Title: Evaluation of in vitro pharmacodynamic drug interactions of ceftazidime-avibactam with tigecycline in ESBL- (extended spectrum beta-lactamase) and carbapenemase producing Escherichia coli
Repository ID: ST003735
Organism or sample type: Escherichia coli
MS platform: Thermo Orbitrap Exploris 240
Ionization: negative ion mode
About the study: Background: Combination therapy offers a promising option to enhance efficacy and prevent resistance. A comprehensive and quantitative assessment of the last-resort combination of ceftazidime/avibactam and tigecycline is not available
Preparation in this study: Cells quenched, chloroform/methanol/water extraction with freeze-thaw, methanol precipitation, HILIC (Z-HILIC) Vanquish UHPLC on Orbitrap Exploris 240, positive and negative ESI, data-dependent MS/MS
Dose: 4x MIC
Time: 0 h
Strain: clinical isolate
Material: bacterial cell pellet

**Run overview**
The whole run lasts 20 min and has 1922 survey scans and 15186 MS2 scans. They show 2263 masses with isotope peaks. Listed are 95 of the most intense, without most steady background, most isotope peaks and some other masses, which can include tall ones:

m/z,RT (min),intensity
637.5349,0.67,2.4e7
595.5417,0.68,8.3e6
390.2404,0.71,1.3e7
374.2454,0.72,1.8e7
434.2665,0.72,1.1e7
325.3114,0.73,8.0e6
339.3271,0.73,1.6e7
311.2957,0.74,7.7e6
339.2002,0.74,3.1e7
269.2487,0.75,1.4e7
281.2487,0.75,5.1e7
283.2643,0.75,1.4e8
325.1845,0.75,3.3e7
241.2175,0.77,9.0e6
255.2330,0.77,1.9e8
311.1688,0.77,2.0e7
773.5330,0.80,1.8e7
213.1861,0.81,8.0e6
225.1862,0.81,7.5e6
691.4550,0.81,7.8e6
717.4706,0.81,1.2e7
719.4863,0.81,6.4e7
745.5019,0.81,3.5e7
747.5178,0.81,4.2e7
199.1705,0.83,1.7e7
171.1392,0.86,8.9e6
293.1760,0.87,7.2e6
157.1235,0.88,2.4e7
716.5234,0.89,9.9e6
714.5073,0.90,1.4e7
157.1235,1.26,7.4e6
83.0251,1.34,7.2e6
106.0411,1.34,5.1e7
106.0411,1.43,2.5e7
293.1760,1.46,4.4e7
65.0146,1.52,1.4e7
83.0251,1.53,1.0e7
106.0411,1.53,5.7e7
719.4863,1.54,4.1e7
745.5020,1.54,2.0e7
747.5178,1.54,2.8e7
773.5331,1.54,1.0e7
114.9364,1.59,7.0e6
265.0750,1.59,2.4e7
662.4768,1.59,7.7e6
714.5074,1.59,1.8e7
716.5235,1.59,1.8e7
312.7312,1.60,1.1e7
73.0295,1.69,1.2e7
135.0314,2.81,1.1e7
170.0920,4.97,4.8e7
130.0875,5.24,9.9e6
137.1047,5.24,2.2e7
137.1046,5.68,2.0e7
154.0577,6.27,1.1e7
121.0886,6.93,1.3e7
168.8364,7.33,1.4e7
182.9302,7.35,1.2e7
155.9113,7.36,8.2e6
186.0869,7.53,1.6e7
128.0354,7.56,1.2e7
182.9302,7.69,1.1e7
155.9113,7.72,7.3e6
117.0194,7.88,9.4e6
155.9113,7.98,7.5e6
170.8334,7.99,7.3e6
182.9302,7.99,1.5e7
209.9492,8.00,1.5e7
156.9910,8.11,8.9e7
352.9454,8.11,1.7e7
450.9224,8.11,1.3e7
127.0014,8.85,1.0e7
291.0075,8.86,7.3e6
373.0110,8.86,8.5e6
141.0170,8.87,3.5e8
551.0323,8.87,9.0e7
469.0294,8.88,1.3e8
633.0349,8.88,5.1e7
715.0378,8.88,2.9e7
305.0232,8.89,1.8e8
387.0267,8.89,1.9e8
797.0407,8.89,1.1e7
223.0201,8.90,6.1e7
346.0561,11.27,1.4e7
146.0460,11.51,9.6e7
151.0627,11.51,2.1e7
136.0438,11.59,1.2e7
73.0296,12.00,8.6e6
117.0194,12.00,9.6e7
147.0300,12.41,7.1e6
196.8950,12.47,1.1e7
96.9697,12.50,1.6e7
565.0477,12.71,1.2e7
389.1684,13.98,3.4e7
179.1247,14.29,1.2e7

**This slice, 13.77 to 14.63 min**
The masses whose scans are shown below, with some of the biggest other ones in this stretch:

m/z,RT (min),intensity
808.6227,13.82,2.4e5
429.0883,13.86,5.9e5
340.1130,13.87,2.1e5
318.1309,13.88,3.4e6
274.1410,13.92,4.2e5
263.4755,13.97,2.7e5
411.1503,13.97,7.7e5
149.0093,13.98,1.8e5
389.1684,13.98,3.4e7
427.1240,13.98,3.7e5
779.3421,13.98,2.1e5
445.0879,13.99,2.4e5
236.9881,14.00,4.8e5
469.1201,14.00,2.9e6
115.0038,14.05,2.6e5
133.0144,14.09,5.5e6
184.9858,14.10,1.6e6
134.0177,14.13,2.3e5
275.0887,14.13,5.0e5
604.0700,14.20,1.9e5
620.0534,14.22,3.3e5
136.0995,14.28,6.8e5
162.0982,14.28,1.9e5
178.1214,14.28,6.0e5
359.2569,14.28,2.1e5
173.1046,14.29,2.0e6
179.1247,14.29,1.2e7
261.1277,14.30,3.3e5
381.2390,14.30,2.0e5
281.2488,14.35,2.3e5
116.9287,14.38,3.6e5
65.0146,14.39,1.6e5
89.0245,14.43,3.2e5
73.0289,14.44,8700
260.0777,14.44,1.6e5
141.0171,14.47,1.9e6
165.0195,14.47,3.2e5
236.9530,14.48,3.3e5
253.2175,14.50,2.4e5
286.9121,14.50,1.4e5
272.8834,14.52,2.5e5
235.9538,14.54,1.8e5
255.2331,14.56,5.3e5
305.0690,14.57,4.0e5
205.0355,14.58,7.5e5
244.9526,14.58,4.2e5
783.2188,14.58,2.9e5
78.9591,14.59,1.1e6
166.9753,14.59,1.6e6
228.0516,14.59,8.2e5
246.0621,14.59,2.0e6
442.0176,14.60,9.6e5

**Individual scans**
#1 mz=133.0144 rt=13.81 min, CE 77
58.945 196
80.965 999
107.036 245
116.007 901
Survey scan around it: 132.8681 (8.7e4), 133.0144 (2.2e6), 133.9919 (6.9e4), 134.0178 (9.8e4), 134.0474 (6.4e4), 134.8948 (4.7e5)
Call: Ion formula probably C4H5O5-. Some main peaks are unassigned, so the spectrum may be mixed.

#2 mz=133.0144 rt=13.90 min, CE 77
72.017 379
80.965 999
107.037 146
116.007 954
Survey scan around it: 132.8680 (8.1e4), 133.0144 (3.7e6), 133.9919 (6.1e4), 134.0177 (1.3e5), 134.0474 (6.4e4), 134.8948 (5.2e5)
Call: Likely formula C4H6O5 ([M-H]-, ion C4H5O5-). Some main peaks are unassigned, so the spectrum may be mixed.

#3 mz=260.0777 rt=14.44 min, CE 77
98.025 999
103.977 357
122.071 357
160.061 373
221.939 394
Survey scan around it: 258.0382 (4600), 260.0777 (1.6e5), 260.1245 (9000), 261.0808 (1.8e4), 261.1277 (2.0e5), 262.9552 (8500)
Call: The ion is C10H14NO7-. (p = 0.95).
Peak formulas, by exact mass: 98.025 C4H4NO2- loss of C6H10O5; 160.061 C6H10NO4- loss of C4H4O3
Possible structures for C10H15NO7 [M-H]- (probability): 2-(3-carboxypropanoylamino)hexanedioic acid, O=C(O)CCCC(NC(=O)CCC(=O)O)C(=O)O 0.37; Hymexazol N-glucoside, Cc1cc(=O)n(C2OC(CO)C(O)C(O)C2O)o1 0.13; Hymexazol O-glucoside, Cc1cc(OC2OC(CO)C(O)C(O)C2O)no1 0.07; none of these 0.43

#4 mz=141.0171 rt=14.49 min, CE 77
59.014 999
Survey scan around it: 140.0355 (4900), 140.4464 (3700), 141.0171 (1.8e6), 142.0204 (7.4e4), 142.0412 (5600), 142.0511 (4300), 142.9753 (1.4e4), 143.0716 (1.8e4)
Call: Likely formula C3H6O2 ([M-H+HCOONa]-, ion C4H6NaO4-). This ion alone may not settle the call. (p = 0.80).
Peak formulas, by exact mass: 59.014 C2H3O2- loss of C2H3NaO2

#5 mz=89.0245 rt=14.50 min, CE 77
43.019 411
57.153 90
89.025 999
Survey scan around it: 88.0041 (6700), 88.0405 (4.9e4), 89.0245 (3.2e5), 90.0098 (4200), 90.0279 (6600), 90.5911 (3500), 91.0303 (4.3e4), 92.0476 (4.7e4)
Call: The ion is C3H5O3-. A better scan would help confirm this. (p = 0.98).
Peak formulas, by exact mass: 43.019 C2H3O- loss of CH2O2; 89.025 precursor

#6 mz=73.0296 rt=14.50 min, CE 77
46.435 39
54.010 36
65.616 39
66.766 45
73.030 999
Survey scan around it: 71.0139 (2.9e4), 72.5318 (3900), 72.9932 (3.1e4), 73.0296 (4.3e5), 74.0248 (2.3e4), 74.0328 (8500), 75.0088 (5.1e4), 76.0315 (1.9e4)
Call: Ion formula probably C3H5O2-. A better scan would help confirm this.

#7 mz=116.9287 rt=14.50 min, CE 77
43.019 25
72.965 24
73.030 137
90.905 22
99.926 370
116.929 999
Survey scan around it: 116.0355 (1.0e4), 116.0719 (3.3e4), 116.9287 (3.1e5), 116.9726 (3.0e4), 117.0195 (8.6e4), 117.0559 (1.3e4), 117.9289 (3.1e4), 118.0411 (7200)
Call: Likely inorganic or metal-containing ion. (p = 0.80)

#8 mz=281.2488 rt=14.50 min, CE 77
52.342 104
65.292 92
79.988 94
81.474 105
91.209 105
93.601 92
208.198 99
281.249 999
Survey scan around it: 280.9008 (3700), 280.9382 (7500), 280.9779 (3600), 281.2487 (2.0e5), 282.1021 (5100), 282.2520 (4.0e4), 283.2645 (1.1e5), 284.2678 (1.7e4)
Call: The ion is C18H33O2-. A better scan would help confirm this.

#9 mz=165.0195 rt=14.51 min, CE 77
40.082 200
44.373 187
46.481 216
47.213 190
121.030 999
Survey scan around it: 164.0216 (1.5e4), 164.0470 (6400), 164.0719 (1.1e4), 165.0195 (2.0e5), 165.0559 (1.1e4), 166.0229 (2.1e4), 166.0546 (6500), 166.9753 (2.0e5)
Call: Likely formula C8H6O4 ([M-H]-, ion C8H5O4-). A better scan would help confirm this. (p = 0.86).
Peak formulas, by exact mass: 121.030 C7H5O2- loss of CO2

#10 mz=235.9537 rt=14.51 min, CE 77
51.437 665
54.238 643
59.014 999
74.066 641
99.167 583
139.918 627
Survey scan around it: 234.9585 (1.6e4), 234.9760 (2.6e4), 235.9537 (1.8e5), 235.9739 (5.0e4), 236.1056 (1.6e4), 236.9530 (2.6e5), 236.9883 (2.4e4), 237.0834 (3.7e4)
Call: Likely inorganic or metal-containing ion. A better scan would help confirm this. (p = 0.78)

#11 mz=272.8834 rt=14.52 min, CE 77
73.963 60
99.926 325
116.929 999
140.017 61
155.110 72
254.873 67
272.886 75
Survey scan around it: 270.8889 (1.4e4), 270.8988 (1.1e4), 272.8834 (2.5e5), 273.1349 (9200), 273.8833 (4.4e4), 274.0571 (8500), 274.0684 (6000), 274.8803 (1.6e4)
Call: Likely inorganic or metal-containing ion. A better scan would help confirm this. (p = 0.78)

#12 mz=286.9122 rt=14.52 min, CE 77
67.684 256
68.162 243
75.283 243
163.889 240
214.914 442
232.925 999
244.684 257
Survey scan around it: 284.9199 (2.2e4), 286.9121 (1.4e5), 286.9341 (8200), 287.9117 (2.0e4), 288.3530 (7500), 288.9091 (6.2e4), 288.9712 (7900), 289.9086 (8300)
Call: Likely inorganic or metal-containing ion. (p = 0.80)

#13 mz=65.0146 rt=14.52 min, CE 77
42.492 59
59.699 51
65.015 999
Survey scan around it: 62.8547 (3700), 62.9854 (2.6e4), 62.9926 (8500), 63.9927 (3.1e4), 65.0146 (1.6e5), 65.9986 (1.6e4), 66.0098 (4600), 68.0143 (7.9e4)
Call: Ion formula probably C3HN2-. A better scan would help confirm this.

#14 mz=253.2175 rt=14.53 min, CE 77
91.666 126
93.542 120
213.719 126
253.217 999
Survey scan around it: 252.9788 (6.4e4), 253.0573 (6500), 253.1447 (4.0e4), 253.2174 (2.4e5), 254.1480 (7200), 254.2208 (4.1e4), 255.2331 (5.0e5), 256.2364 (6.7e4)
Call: The ion is C16H29O2-. A better scan would help confirm this.

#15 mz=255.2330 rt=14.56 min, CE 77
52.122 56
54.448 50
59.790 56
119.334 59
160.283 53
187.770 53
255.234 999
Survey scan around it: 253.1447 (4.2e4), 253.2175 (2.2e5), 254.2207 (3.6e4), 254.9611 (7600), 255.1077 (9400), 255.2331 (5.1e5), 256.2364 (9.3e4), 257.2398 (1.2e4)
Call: The ion is C16H31O2-. A better scan would help confirm this.

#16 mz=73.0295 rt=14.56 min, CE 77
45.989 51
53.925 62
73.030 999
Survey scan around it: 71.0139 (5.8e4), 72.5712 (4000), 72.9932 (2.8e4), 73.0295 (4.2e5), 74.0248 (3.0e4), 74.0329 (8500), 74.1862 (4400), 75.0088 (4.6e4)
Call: Ion formula probably C3H5O2-. A better scan would help confirm this.

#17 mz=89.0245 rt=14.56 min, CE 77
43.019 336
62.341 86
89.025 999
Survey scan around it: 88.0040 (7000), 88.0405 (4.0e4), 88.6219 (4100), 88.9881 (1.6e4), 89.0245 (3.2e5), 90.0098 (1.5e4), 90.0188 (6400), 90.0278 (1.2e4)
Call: The ion is C3H5O3-. A better scan would help confirm this. (p = 0.98).
Peak formulas, by exact mass: 43.019 C2H3O- loss of CH2O2; 89.025 precursor

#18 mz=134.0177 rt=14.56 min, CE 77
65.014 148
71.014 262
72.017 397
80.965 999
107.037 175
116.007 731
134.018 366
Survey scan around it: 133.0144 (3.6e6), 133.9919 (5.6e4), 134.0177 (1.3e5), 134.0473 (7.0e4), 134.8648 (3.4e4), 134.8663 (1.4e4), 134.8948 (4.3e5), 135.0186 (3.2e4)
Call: The ion is C4H5O5-. The selected precursor is its M+1 isotope peak. The spectrum may be mixed.

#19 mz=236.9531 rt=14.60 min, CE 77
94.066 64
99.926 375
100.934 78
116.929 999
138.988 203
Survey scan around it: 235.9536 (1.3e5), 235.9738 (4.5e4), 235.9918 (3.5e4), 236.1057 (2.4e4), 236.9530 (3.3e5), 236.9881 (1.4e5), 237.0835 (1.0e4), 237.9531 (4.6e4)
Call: Likely inorganic or metal-containing ion. A better scan would help confirm this. (p = 0.78)

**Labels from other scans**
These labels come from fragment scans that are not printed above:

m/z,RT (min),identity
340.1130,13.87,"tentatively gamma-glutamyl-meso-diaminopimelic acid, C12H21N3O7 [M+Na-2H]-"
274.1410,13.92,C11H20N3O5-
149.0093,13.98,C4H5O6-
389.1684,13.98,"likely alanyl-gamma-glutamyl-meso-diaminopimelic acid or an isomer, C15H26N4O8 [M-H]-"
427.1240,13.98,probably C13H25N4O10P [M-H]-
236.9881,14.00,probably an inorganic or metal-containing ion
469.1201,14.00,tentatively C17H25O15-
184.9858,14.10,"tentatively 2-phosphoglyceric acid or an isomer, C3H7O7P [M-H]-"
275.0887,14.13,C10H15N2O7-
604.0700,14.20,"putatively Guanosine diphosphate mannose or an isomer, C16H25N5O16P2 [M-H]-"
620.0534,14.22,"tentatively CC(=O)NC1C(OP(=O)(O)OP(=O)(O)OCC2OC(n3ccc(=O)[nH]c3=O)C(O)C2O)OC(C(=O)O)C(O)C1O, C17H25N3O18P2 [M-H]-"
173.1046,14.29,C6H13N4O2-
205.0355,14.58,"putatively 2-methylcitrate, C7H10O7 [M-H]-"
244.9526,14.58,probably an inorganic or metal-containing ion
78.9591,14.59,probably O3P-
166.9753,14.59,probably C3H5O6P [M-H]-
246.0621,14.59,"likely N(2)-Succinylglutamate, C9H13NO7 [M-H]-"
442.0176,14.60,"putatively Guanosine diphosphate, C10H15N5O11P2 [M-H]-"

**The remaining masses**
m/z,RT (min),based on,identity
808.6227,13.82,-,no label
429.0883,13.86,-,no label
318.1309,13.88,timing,probably [M-H]- of the molecule that gives 340.1130 (tentatively gamma-glutamyl-meso-diaminopimelic acid)
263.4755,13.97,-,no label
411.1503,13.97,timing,probably [M+Na-2H]- of the molecule that gives 389.1684 (C15H26N4O8)
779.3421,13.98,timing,probably [2M-H]- of the molecule that gives 389.1684 (C15H26N4O8)
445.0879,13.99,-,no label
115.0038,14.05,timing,probably [M-H-H2O]- of the molecule that gives 133.0144 (C4H6O5)
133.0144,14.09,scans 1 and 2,probably C4H6O5 [M-H]- (the spectrum may be mixed)
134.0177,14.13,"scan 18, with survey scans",probably an isotope peak of 133.0144
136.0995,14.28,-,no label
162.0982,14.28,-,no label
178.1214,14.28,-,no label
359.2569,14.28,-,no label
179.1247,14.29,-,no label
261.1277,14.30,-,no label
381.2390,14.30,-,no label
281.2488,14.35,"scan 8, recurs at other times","probably C18H33O2- (perhaps background, or a peak's tail)"
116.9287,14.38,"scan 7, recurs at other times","probably an inorganic or metal-containing ion (perhaps background, or a peak's tail)"
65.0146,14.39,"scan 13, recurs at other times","tentatively C3HN2- (perhaps background, or a peak's tail)"
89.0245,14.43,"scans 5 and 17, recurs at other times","probably C3H5O3- (perhaps background, or a peak's tail)"
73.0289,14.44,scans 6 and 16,tentatively C3H5O2-
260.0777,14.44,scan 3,C10H14NO7-
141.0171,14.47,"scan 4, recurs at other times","probably C3H6O2 [M-H+HCOONa]- (perhaps background, or a peak's tail)"
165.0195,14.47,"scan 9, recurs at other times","probably C8H6O4 [M-H]- (perhaps background, or a peak's tail)"
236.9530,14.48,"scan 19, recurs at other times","probably an inorganic or metal-containing ion (perhaps background, or a peak's tail)"
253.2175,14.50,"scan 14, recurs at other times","probably C16H29O2- (perhaps background, or a peak's tail)"
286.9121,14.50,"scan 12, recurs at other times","probably an inorganic or metal-containing ion (perhaps background, or a peak's tail)"
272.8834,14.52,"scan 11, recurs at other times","probably an inorganic or metal-containing ion (perhaps background, or a peak's tail)"
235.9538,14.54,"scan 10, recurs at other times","probably an inorganic or metal-containing ion (perhaps background, or a peak's tail)"
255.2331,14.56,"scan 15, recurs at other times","probably C16H31O2- (perhaps background, or a peak's tail)"
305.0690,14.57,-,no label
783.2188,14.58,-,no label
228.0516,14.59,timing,probably [M-H-H2O]- of the molecule that gives 246.0621 (likely N(2)-Succinylglutamate)

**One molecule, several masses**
- At 13.87 min, 2 masses probably come from one molecule, tentatively gamma-glutamyl-meso-diaminopimelic acid (C12H21N3O7): 340.1130 [M+Na-2H]- and 318.1309 [M-H]-.
- At 13.98 min, 3 masses probably come from one molecule, likely alanyl-gamma-glutamyl-meso-diaminopimelic acid or an isomer (C15H26N4O8): 389.1684 [M-H]-, 411.1503 [M+Na-2H]- and 779.3421 [2M-H]-.
- At 14.09 min, 2 masses probably come from one molecule, C4H6O5: 133.0144 [M-H]- and 115.0038 [M-H-H2O]-.
- At 14.59 min, 2 masses probably come from one molecule, likely N(2)-Succinylglutamate (C9H13NO7): 246.0621 [M-H]- and 228.0516 [M-H-H2O]-.